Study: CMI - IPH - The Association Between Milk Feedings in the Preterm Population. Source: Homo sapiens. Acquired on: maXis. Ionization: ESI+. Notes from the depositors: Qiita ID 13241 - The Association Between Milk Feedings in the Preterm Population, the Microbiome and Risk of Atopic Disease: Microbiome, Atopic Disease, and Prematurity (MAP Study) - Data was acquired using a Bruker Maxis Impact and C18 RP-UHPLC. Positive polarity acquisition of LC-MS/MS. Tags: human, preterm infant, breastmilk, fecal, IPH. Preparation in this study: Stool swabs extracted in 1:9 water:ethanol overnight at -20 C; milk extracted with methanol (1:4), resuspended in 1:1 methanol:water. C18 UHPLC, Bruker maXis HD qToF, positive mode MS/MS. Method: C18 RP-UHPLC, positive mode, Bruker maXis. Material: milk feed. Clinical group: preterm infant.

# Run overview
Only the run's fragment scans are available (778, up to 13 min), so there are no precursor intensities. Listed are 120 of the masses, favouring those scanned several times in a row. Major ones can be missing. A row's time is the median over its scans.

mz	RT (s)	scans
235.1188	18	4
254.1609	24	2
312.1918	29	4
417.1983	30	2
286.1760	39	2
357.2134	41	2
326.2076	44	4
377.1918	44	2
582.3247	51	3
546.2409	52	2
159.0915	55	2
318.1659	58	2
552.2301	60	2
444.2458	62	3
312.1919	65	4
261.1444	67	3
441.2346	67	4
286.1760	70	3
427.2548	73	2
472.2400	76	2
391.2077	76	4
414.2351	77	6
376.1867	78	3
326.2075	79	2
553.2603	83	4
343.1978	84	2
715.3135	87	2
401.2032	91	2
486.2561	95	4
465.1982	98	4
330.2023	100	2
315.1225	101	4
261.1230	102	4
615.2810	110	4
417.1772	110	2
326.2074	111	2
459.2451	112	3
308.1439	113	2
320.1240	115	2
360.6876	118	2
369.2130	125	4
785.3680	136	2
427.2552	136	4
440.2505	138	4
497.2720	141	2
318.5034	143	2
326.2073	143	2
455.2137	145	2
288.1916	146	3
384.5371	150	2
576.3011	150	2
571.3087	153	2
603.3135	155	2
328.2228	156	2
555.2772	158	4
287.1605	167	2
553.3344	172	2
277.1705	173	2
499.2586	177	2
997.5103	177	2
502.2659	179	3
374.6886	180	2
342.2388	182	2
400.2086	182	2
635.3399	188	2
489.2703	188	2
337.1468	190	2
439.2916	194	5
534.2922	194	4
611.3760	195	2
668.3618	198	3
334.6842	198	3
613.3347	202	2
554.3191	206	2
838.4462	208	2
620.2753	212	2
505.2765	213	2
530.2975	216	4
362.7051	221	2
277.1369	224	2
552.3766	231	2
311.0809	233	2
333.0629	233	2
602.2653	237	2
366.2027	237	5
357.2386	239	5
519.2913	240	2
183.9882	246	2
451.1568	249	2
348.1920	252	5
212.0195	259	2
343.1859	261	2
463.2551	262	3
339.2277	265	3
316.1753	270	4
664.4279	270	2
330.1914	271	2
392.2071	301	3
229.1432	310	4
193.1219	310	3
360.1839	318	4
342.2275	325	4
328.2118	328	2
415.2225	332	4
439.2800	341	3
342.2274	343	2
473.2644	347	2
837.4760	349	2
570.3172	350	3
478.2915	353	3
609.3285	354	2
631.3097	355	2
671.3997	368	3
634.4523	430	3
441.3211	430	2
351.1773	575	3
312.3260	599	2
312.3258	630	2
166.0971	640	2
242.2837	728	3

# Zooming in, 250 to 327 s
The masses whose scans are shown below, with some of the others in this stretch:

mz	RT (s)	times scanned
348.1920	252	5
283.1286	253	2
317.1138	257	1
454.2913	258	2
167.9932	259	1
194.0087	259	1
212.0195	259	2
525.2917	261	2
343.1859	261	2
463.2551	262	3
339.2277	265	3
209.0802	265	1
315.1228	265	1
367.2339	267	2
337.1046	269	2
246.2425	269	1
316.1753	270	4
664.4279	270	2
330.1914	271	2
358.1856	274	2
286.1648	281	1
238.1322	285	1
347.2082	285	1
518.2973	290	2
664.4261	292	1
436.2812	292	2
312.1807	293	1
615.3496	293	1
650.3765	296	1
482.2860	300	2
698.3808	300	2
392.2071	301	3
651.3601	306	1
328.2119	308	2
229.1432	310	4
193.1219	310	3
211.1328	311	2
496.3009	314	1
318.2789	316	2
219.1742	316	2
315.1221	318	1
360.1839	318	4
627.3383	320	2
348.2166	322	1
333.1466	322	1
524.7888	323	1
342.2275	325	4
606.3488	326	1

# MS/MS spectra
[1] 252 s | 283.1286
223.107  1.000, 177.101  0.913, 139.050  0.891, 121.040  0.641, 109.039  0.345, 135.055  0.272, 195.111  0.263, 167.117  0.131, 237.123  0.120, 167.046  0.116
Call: Likely formula C13H18N2O5 ([M+H]+, ion C13H19N2O5+). Confidence 0.97.
Peak assignments: 109.039 = C5H5N2O+; 121.040 = C6H5N2O+; 135.055 = C7H7N2O+; 139.050 = C6H7N2O2+; 167.046 = C7H7N2O3+; 167.117 = C9H15N2O+; 177.101 = C10H13N2O+; 223.107 = C11H15N2O3+; 237.123 = C12H17N2O3+

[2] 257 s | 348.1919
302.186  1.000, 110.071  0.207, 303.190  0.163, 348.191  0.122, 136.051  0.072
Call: Best ion formula, uncertain: C18H26N3O4+. Confidence 0.72.
Peak assignments: 110.071 = C5H8N3+; 136.051 = C6H6N3O+; 302.186 = C17H24N3O2+; 348.191 = precursor

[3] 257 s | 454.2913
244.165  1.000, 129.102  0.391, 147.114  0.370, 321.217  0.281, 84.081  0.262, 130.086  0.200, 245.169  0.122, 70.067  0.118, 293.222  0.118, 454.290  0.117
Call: Likely formula C23H39N3O6 ([M+H]+, ion C23H40N3O6+). Confidence 0.95. Likely class: Carboxylic acids and derivatives.
Peak assignments: 84.081 = C5H10N+; 129.102 = C6H13N2O+; 130.086 = C6H12NO2+; 244.165 = C11H22N3O3+; 293.222 = C17H29N2O2+; 321.217 = C18H29N2O3+; 454.290 = precursor

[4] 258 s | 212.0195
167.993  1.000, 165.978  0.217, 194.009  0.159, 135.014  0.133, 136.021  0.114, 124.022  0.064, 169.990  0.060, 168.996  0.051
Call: Tentatively 2-(1,3-benzothiazol-2-ylsulfanyl)ethanol, OCCSc1nc2ccccc2s1 or a related isomer (C9H9NOS2, [M+H]+). Confidence 0.52.
Peak assignments: 124.022 = C6H6NS+; 135.014 = C7H5NS+•; 136.021 = C7H6NS+; 165.978 = C7H4NS2+; 167.993 = C7H6NS2+; 194.009 = C9H8NS2+
Candidates for C9H9NOS2 [M+H]+, with the chance of each: 2-(1,3-benzothiazol-2-ylsulfanyl)ethanol, OCCSc1nc2ccccc2s1: 0.42; 1-(1,3-benzothiazol-2-ylsulfanyl)ethanol, CC(O)Sc1nc2ccccc2s1: 0.03; 2-(2,1-benzothiazol-3-ylsulfanyl)ethanol, OCCSc1snc2ccccc12: 0.03; something else: 0.52

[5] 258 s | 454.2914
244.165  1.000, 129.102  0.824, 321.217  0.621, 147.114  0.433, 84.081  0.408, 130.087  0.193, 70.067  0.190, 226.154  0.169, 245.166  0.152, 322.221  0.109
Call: Likely formula C23H39N3O6 ([M+H]+, ion C23H40N3O6+). Confidence 0.96.
Peak assignments: 84.081 = C5H10N+; 129.102 = C6H13N2O+; 130.087 = C6H12NO2+; 147.114 = C6H15N2O2+; 226.154 = C11H20N3O2+; 244.165 = C11H22N3O3+; 321.217 = C18H29N2O3+

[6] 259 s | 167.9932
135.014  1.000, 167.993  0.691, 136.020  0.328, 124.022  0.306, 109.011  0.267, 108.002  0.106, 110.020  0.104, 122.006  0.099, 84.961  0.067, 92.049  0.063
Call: [M+H]+, C7H5NS2, S=c1[nH]c2ccccc2s1, 2-Mercaptobenzothiazole [level 2] A positional isomer or stereoisomer could give the same spectrum.
Peak assignments: 92.049 = C6H6N+; 108.002 = C6H4S+•; 109.011 = C6H5S+; 124.022 = C6H6NS+; 135.014 = C7H5NS+•; 167.993 = precursor

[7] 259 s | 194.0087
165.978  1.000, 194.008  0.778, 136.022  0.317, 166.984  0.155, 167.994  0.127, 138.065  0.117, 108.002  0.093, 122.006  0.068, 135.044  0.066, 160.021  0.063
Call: Comes out with scan 4, and together they fit one molecule, C9H9NOS2, as [M+H]+ there and [M+H-H2O]+ here. The ion is then C9H8NS2+.
Peak assignments: 122.006 = C6H4NS+; 136.022 = C7H6NS+; 160.021 = C9H6NS+; 165.978 = C7H4NS2+; 167.994 = C7H6NS2+; 194.008 = precursor

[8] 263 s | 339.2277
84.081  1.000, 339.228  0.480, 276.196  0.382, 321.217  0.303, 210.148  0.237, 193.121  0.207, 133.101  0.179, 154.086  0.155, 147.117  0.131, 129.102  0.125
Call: The ion is C18H31N2O4+. Confidence 0.99.
Peak assignments: 84.081 = C5H10N+; 129.102 = C6H13N2O+; 133.101 = C10H13+; 147.117 = C11H15+; 154.086 = C8H12NO2+; 193.121 = C12H17O2+; 210.148 = C12H20NO2+; 276.196 = C17H26NO2+; 321.217 = C18H29N2O3+; 339.228 = precursor

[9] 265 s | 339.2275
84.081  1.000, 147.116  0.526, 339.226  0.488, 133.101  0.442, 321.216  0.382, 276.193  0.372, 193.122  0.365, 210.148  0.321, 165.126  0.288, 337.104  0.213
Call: The ion is C18H31N2O4+. Confidence 0.99.
Peak assignments: 84.081 = C5H10N+; 133.101 = C10H13+; 147.116 = C11H15+; 193.122 = C12H17O2+; 210.148 = C12H20NO2+; 321.216 = C18H29N2O3+; 339.226 = precursor

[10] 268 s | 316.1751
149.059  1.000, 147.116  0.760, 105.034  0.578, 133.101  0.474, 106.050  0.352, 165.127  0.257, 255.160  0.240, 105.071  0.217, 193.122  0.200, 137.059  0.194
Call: The ion is C15H26NO6+. Confidence 0.98.
Peak assignments: 105.034 = C7H5O+; 106.050 = C3H8NO3+; 133.101 = C10H13+; 137.059 = C8H9O2+; 147.116 = C11H15+; 149.059 = C9H9O2+; 165.127 = C11H17O+; 193.122 = C12H17O2+; 255.160 = C14H23O4+

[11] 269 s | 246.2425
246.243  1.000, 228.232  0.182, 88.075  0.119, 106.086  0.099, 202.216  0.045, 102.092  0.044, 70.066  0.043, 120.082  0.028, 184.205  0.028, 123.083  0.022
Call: The ion is C14H32NO2+. Confidence 1.00.
Peak assignments: 184.205 = C12H26N+; 202.216 = C12H28NO+; 228.232 = C14H30NO+; 246.243 = precursor

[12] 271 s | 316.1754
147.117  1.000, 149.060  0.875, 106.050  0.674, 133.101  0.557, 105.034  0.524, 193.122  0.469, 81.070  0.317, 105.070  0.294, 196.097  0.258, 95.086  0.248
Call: The ion is C15H26NO6+. Confidence 0.98.
Peak assignments: 81.070 = C6H9+; 95.086 = C7H11+; 105.034 = C7H5O+; 105.070 = C8H9+; 106.050 = C3H8NO3+; 133.101 = C10H13+; 147.117 = C11H15+; 149.060 = C9H9O2+; 193.122 = C12H17O2+; 196.097 = C10H14NO3+

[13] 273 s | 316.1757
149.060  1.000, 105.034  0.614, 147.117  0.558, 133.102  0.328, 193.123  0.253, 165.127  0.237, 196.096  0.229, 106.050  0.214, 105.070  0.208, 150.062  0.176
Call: The ion is C15H26NO6+. Confidence 0.98.
Peak assignments: 105.034 = C7H5O+; 105.070 = C8H9+; 106.050 = C3H8NO3+; 133.102 = C10H13+; 147.117 = C11H15+; 149.060 = C9H9O2+; 165.127 = C11H17O+; 196.096 = C10H14NO3+

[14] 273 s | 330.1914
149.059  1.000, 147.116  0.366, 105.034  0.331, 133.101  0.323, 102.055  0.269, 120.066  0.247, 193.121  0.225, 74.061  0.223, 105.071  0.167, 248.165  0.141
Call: The ion is C16H28NO6+. Confidence 1.00.
Peak assignments: 105.034 = C7H5O+; 105.071 = C8H9+; 133.101 = C10H13+; 147.116 = C11H15+; 149.059 = C9H9O2+; 248.165 = C15H22NO2+

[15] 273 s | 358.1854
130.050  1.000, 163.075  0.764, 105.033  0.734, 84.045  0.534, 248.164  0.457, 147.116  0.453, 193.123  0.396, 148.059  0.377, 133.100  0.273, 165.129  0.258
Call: The ion is C17H28NO7+. Confidence 1.00. Likely class: Carboxylic acids and derivatives.
Peak assignments: 84.045 = C4H6NO+; 105.033 = C7H5O+; 130.050 = C5H8NO3+; 147.116 = C11H15+; 163.075 = C10H11O2+; 193.123 = C12H17O2+; 248.164 = C15H22NO2+

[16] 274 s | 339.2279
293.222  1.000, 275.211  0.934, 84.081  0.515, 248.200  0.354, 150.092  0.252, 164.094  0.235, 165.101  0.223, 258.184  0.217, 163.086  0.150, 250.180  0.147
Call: Likely formula C18H30N2O4 ([M+H]+, ion C18H31N2O4+). Confidence 0.75.
Peak assignments: 84.081 = C5H10N+; 150.092 = C9H12NO+; 163.086 = C9H11N2O+; 164.094 = C9H12N2O+•; 165.101 = C9H13N2O+; 248.200 = C16H26NO+; 250.180 = C15H24NO2+; 275.211 = C17H27N2O+; 293.222 = C17H29N2O2+

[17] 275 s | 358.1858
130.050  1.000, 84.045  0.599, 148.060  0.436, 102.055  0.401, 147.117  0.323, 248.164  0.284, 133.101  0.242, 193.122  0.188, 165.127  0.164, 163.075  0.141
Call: The ion is C17H28NO7+. Confidence 1.00.
Peak assignments: 84.045 = C4H6NO+; 102.055 = C4H8NO2+; 130.050 = C5H8NO3+; 133.101 = C10H13+; 147.117 = C11H15+; 148.060 = C5H10NO4+; 163.075 = C10H11O2+; 165.127 = C11H17O+; 193.122 = C12H17O2+; 248.164 = C15H22NO2+

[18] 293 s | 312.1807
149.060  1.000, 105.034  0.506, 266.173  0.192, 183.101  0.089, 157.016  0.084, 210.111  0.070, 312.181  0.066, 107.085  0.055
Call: Best ion formula, uncertain: C16H26NO5+. This ion alone may not settle the call. Confidence 0.66.
Peak assignments: 105.034 = C7H5O+; 107.085 = C8H11+; 149.060 = C9H9O2+; 183.101 = C10H15O3+; 312.181 = precursor

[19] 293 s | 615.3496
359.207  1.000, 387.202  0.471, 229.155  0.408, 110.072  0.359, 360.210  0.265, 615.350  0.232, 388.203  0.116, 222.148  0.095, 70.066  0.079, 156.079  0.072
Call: Likely formula C31H46N6O7 ([M+H]+, ion C31H47N6O7+). Confidence 0.75.
Peak assignments: 70.066 = C4H8N+; 110.072 = C5H8N3+; 229.155 = C11H21N2O3+; 387.202 = C20H27N4O4+; 615.350 = precursor

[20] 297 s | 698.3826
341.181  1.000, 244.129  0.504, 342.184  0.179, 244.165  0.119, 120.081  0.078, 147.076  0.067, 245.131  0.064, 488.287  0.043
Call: Small ions: 147.076 C5H11N2O3+, 120.081 C8H10N+.

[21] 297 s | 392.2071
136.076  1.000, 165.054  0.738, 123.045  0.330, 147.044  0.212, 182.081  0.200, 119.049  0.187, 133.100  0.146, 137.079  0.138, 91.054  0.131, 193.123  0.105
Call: Likely formula C21H29NO6 ([M+H]+, ion C21H30NO6+). Confidence 0.79.
Peak assignments: 91.054 = C7H7+; 119.049 = C8H7O+; 123.045 = C7H7O2+; 133.100 = C10H13+; 136.076 = C8H10NO+; 147.044 = C9H7O2+; 165.054 = C9H9O3+; 182.081 = C9H12NO3+; 193.123 = C12H17O2+

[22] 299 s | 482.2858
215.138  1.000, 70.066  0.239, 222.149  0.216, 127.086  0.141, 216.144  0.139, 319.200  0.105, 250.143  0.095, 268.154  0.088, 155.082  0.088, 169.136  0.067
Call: Small ions: 155.082 C7H11N2O2+, 127.086 C6H11N2O+.

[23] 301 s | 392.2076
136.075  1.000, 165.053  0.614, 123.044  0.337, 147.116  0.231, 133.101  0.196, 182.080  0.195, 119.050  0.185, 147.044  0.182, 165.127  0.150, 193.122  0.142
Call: Likely formula C21H29NO6 ([M+H]+, ion C21H30NO6+). Confidence 0.79.
Peak assignments: 119.050 = C8H7O+; 123.044 = C7H7O2+; 133.101 = C10H13+; 136.075 = C8H10NO+; 147.044 = C9H7O2+; 147.116 = C11H15+; 165.127 = C11H17O+; 182.080 = C9H12NO3+; 193.122 = C12H17O2+

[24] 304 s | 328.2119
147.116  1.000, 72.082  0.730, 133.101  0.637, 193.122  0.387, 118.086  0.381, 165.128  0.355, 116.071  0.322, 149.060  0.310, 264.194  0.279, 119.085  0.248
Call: The ion is C17H30NO5+. Confidence 0.99. Likely class: Carboxylic acids and derivatives.
Peak assignments: 72.082 = C4H10N+; 116.071 = C5H10NO2+; 118.086 = C5H12NO2+; 119.085 = C9H11+; 133.101 = C10H13+; 147.116 = C11H15+; 149.060 = C9H9O2+; 165.128 = C11H17O+; 193.122 = C12H17O2+

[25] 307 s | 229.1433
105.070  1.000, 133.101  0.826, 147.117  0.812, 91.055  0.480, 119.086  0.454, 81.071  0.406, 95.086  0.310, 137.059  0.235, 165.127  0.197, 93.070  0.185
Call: Likely formula C12H20O4 ([M+H]+, ion C12H21O4+). Confidence 0.90.
Peak assignments: 91.055 = C7H7+; 93.070 = C7H9+; 95.086 = C7H11+; 105.070 = C8H9+; 119.086 = C9H11+; 133.101 = C10H13+; 147.117 = C11H15+; 165.127 = C11H17O+

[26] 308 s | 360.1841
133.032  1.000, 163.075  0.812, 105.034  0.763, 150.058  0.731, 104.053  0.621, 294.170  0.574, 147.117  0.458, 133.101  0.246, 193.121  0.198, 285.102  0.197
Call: Likely formula C17H29NO5S ([M+H]+, ion C17H30NO5S+). Confidence 0.95. Likely class: Carboxylic acids and derivatives.
Peak assignments: 104.053 = C4H10NS+; 105.034 = C7H5O+; 133.032 = C5H9O2S+; 133.101 = C10H13+; 147.117 = C11H15+; 150.058 = C5H12NO2S+; 163.075 = C10H11O2+; 285.102 = C13H19NO4S+•; 294.170 = C16H24NO4+

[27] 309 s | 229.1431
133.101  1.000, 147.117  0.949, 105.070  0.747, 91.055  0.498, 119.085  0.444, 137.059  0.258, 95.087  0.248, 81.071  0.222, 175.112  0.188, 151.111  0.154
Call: Likely formula C12H20O4 ([M+H]+, ion C12H21O4+). Confidence 0.90.
Peak assignments: 81.071 = C6H9+; 91.055 = C7H7+; 105.070 = C8H9+; 119.085 = C9H11+; 133.101 = C10H13+; 147.117 = C11H15+; 151.111 = C10H15O+; 175.112 = C12H15O+

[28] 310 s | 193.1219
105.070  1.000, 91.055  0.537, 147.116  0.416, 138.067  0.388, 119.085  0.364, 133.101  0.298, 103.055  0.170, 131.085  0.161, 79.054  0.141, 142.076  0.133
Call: Appears at about the same time as scan 25, and together they fit one molecule, C12H20O4, as [M+H]+ there and [M+H-2H2O]+ here. So this ion is probably C12H17O2+.
Peak assignments: 79.054 = C6H7+; 91.055 = C7H7+; 105.070 = C8H9+; 119.085 = C9H11+; 131.085 = C10H11+; 133.101 = C10H13+; 138.067 = C8H10O2+•; 147.116 = C11H15+

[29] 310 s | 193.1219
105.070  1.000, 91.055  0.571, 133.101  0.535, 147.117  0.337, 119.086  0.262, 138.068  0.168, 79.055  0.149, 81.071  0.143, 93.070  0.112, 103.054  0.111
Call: Elutes with scan 25, and the two masses fit one molecule, C12H20O4, as [M+H]+ there and [M+H-2H2O]+ here. That would make the ion C12H17O2+.
Peak assignments: 79.055 = C6H7+; 81.071 = C6H9+; 91.055 = C7H7+; 93.070 = C7H9+; 103.054 = C8H7+; 105.070 = C8H9+; 119.086 = C9H11+; 133.101 = C10H13+; 138.068 = C8H10O2+•; 147.117 = C11H15+

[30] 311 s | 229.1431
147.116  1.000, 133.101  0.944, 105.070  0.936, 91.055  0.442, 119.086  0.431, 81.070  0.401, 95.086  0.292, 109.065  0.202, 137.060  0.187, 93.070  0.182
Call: Likely formula C12H20O4 ([M+H]+, ion C12H21O4+). Confidence 0.90.
Peak assignments: 81.070 = C6H9+; 91.055 = C7H7+; 93.070 = C7H9+; 95.086 = C7H11+; 105.070 = C8H9+; 109.065 = C7H9O+; 119.086 = C9H11+; 133.101 = C10H13+; 147.116 = C11H15+

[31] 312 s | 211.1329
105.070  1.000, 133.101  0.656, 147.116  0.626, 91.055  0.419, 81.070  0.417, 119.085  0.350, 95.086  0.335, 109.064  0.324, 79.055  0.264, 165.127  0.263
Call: Comes out with scan 25, and the two masses fit one molecule, C12H20O4, as [M+H]+ there and [M+H-H2O]+ here. From this scan alone: Neutral losses: CH2O2 to 165.127, CH2O2 + H2O to 147.116. Small ions: 133.101 C10H13+, 119.085 C9H11+, 109.064 C7H9O+, 105.070 C8H9+, 91.055 C7H7+.

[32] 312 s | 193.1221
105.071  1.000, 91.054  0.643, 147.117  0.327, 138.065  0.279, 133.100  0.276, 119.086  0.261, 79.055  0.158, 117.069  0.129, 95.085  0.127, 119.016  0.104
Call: Comes out with scan 25, and together they fit one molecule, C12H20O4, as [M+H]+ there and [M+H-2H2O]+ here. The ion is then C12H17O2+.
Peak assignments: 79.055 = C6H7+; 91.054 = C7H7+; 95.085 = C7H11+; 105.071 = C8H9+; 117.069 = C9H9+; 119.086 = C9H11+; 147.117 = C11H15+

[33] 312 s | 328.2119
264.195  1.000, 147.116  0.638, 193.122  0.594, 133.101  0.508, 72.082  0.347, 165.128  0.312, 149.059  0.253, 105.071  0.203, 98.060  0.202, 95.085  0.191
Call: The ion is C17H30NO5+. Confidence 0.99.
Peak assignments: 95.085 = C7H11+; 98.060 = C5H8NO+; 133.101 = C10H13+; 147.116 = C11H15+; 149.059 = C9H9O2+; 165.128 = C11H17O+; 193.122 = C12H17O2+; 264.195 = C16H26NO2+

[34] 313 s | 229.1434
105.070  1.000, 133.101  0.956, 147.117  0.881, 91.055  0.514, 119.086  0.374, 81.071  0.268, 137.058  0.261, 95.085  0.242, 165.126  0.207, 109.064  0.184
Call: Likely formula C12H20O4 ([M+H]+, ion C12H21O4+). Confidence 0.90.
Peak assignments: 81.071 = C6H9+; 91.055 = C7H7+; 95.085 = C7H11+; 105.070 = C8H9+; 109.064 = C7H9O+; 119.086 = C9H11+; 133.101 = C10H13+; 147.117 = C11H15+

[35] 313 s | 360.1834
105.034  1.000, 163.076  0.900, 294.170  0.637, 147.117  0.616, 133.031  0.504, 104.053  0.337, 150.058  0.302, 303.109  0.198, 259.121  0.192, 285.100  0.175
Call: Best ion formula, uncertain: C17H30NO5S+. Confidence 0.55.
Peak assignments: 104.053 = C4H10NS+; 105.034 = C7H5O+; 133.031 = C5H9O2S+; 147.117 = C11H15+; 150.058 = C5H12NO2S+; 163.076 = C10H11O2+; 294.170 = C16H24NO4+

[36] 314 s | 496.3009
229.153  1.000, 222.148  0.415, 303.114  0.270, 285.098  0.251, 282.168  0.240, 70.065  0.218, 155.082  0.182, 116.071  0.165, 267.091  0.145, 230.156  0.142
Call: Small ions: 116.071 C5H10NO2+, 70.065 C4H8N+.

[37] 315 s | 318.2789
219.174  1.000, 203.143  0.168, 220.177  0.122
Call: The ion is C21H36NO+. Confidence 1.00.
Peak assignments: 203.143 = C14H19O+; 219.174 = C15H23O+

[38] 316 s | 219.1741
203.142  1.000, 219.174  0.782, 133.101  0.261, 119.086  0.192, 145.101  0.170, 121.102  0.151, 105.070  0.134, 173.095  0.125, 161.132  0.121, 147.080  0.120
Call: The ion is C15H23O+. Confidence 1.00.
Peak assignments: 105.070 = C8H9+; 119.086 = C9H11+; 121.102 = C9H13+; 133.101 = C10H13+; 145.101 = C11H13+; 147.080 = C10H11O+; 161.132 = C12H17+; 203.142 = C14H19O+; 219.174 = precursor

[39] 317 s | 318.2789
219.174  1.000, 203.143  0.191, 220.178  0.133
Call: The ion is C21H36NO+. Confidence 1.00.
Peak assignments: 203.143 = C14H19O+; 219.174 = C15H23O+

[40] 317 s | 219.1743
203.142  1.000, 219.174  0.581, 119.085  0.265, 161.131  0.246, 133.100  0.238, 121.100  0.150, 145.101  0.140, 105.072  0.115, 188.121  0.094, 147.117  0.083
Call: Tentatively 3,5-Di-tert-butyl-4-hydroxybenzyl alcohol, CC(C)(C)c1cc(CO)cc(C(C)(C)C)c1O (C15H24O2, [M+H-H2O]+). Confidence 0.61. Likely class: Benzene and substituted derivatives. A better scan would help confirm this.
Peak assignments: 119.085 = C9H11+; 121.100 = C9H13+; 133.100 = C10H13+; 145.101 = C11H13+; 147.117 = C11H15+; 203.142 = C14H19O+; 219.174 = precursor
Candidates for C15H24O2 [M+H-H2O]+, with the chance of each: 3,5-Di-tert-butyl-4-hydroxybenzyl alcohol, CC(C)(C)c1cc(CO)cc(C(C)(C)C)c1O: 0.61; 2,6-di-tert-butyl-4-methoxyphenol, COc1cc(C(C)(C)C)c(O)c(C(C)(C)C)c1: 0.03; something else: 0.36

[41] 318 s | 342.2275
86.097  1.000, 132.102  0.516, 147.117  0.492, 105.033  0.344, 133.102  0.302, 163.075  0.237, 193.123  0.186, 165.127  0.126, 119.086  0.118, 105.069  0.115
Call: Likely formula C18H31NO5 ([M+H]+, ion C18H32NO5+). Confidence 0.95.
Peak assignments: 86.097 = C5H12N+; 105.033 = C7H5O+; 105.069 = C8H9+; 119.086 = C9H11+; 132.102 = C6H14NO2+; 133.102 = C10H13+; 147.117 = C11H15+; 163.075 = C10H11O2+; 165.127 = C11H17O+; 193.123 = C12H17O2+

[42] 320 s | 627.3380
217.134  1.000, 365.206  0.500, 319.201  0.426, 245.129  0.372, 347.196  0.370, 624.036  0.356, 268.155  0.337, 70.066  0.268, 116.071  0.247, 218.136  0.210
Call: Likely formula C33H46N4O8 ([M+H]+, ion C33H47N4O8+). Confidence 0.91.
Peak assignments: 70.066 = C4H8N+; 116.071 = C5H10NO2+; 217.134 = C13H17N2O+; 245.129 = C14H17N2O2+; 268.155 = C14H22NO4+; 319.201 = C18H27N2O3+; 347.196 = C19H27N2O4+; 365.206 = C19H29N2O5+

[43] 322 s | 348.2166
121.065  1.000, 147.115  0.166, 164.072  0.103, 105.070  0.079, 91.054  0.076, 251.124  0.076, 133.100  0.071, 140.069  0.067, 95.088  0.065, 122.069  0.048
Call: The ion is C20H30NO4+. Confidence 0.98.
Peak assignments: 91.054 = C7H7+; 105.070 = C8H9+; 121.065 = C8H9O+

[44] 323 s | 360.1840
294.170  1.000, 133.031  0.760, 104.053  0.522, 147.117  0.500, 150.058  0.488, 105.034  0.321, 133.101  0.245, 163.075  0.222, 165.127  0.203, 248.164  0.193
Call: Likely formula C17H29NO5S ([M+H]+, ion C17H30NO5S+). Confidence 0.98.
Peak assignments: 104.053 = C4H10NS+; 105.034 = C7H5O+; 133.031 = C5H9O2S+; 133.101 = C10H13+; 147.117 = C11H15+; 150.058 = C5H12NO2S+; 163.075 = C10H11O2+; 165.127 = C11H17O+; 248.164 = C15H22NO2+; 294.170 = C16H24NO4+

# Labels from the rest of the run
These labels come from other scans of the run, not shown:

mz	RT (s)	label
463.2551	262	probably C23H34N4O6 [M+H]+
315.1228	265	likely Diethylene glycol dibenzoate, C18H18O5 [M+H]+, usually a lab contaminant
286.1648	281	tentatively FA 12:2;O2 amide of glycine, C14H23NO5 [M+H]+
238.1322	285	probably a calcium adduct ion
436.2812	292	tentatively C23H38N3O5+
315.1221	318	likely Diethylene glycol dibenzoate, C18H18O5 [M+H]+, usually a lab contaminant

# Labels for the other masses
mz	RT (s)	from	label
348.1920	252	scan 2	tentatively C18H26N3O4+
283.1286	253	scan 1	probably C13H18N2O5 [M+H]+
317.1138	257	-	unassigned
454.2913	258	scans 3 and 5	probably C23H39N3O6 [M+H]+
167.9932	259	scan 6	putatively 2-Mercaptobenzothiazole, C7H5NS2 [M+H]+, usually a lab contaminant
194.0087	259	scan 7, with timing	probably [M+H-H2O]+ of the molecule that gives 212.0195 (tentatively 2-(1,3-benzothiazol-2-ylsulfanyl)ethanol or an isomer), usually a lab contaminant
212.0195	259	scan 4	tentatively 2-(1,3-benzothiazol-2-ylsulfanyl)ethanol or an isomer, C9H9NOS2 [M+H]+, usually a lab contaminant
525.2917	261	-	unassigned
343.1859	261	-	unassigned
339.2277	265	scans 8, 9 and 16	probably C18H30N2O4 [M+H]+
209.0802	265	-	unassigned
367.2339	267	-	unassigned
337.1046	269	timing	probably [M+Na]+ of the molecule that gives 315.1228 (likely Diethylene glycol dibenzoate), usually a lab contaminant
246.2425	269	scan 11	C14H32NO2+
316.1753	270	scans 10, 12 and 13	C15H26NO6+
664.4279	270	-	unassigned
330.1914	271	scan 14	C16H28NO6+
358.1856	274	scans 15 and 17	C17H28NO7+
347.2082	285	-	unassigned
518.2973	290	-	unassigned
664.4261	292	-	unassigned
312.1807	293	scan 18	tentatively C16H26NO5+
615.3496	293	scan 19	probably C31H46N6O7 [M+H]+
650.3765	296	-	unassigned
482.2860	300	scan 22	unassigned
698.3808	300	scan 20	unassigned
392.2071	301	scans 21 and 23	probably C21H29NO6 [M+H]+
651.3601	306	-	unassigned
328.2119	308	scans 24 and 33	C17H30NO5+
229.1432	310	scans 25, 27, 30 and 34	probably C12H20O4 [M+H]+
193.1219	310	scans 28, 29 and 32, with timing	probably [M+H-2H2O]+ of the molecule that gives 229.1432 (C12H20O4)
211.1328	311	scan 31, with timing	probably [M+H-H2O]+ of the molecule that gives 229.1432 (C12H20O4)
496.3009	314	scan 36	unassigned
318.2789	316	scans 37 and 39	C21H36NO+
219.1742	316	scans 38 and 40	tentatively 3,5-Di-tert-butyl-4-hydroxybenzyl alcohol, C15H24O2 [M+H-H2O]+, usually a lab contaminant
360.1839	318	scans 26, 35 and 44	probably C17H29NO5S [M+H]+
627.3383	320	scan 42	probably C33H46N4O8 [M+H]+
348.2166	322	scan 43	C20H30NO4+
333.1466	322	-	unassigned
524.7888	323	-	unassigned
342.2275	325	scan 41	probably C18H31NO5 [M+H]+
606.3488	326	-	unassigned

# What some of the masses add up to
- At 259 s, 2 masses probably come from one molecule, tentatively 2-(1,3-benzothiazol-2-ylsulfanyl)ethanol or an isomer (C9H9NOS2), usually a lab contaminant: 212.0195 [M+H]+ and 194.0087 [M+H-H2O]+.
- At 265 s, 2 masses probably come from one molecule, likely Diethylene glycol dibenzoate (C18H18O5), usually a lab contaminant: 315.1228 [M+H]+ and 337.1046 [M+Na]+.
- At 310 s, 3 masses probably come from one molecule, C12H20O4: 229.1432 [M+H]+, 211.1328 [M+H-H2O]+ and 193.1219 [M+H-2H2O]+.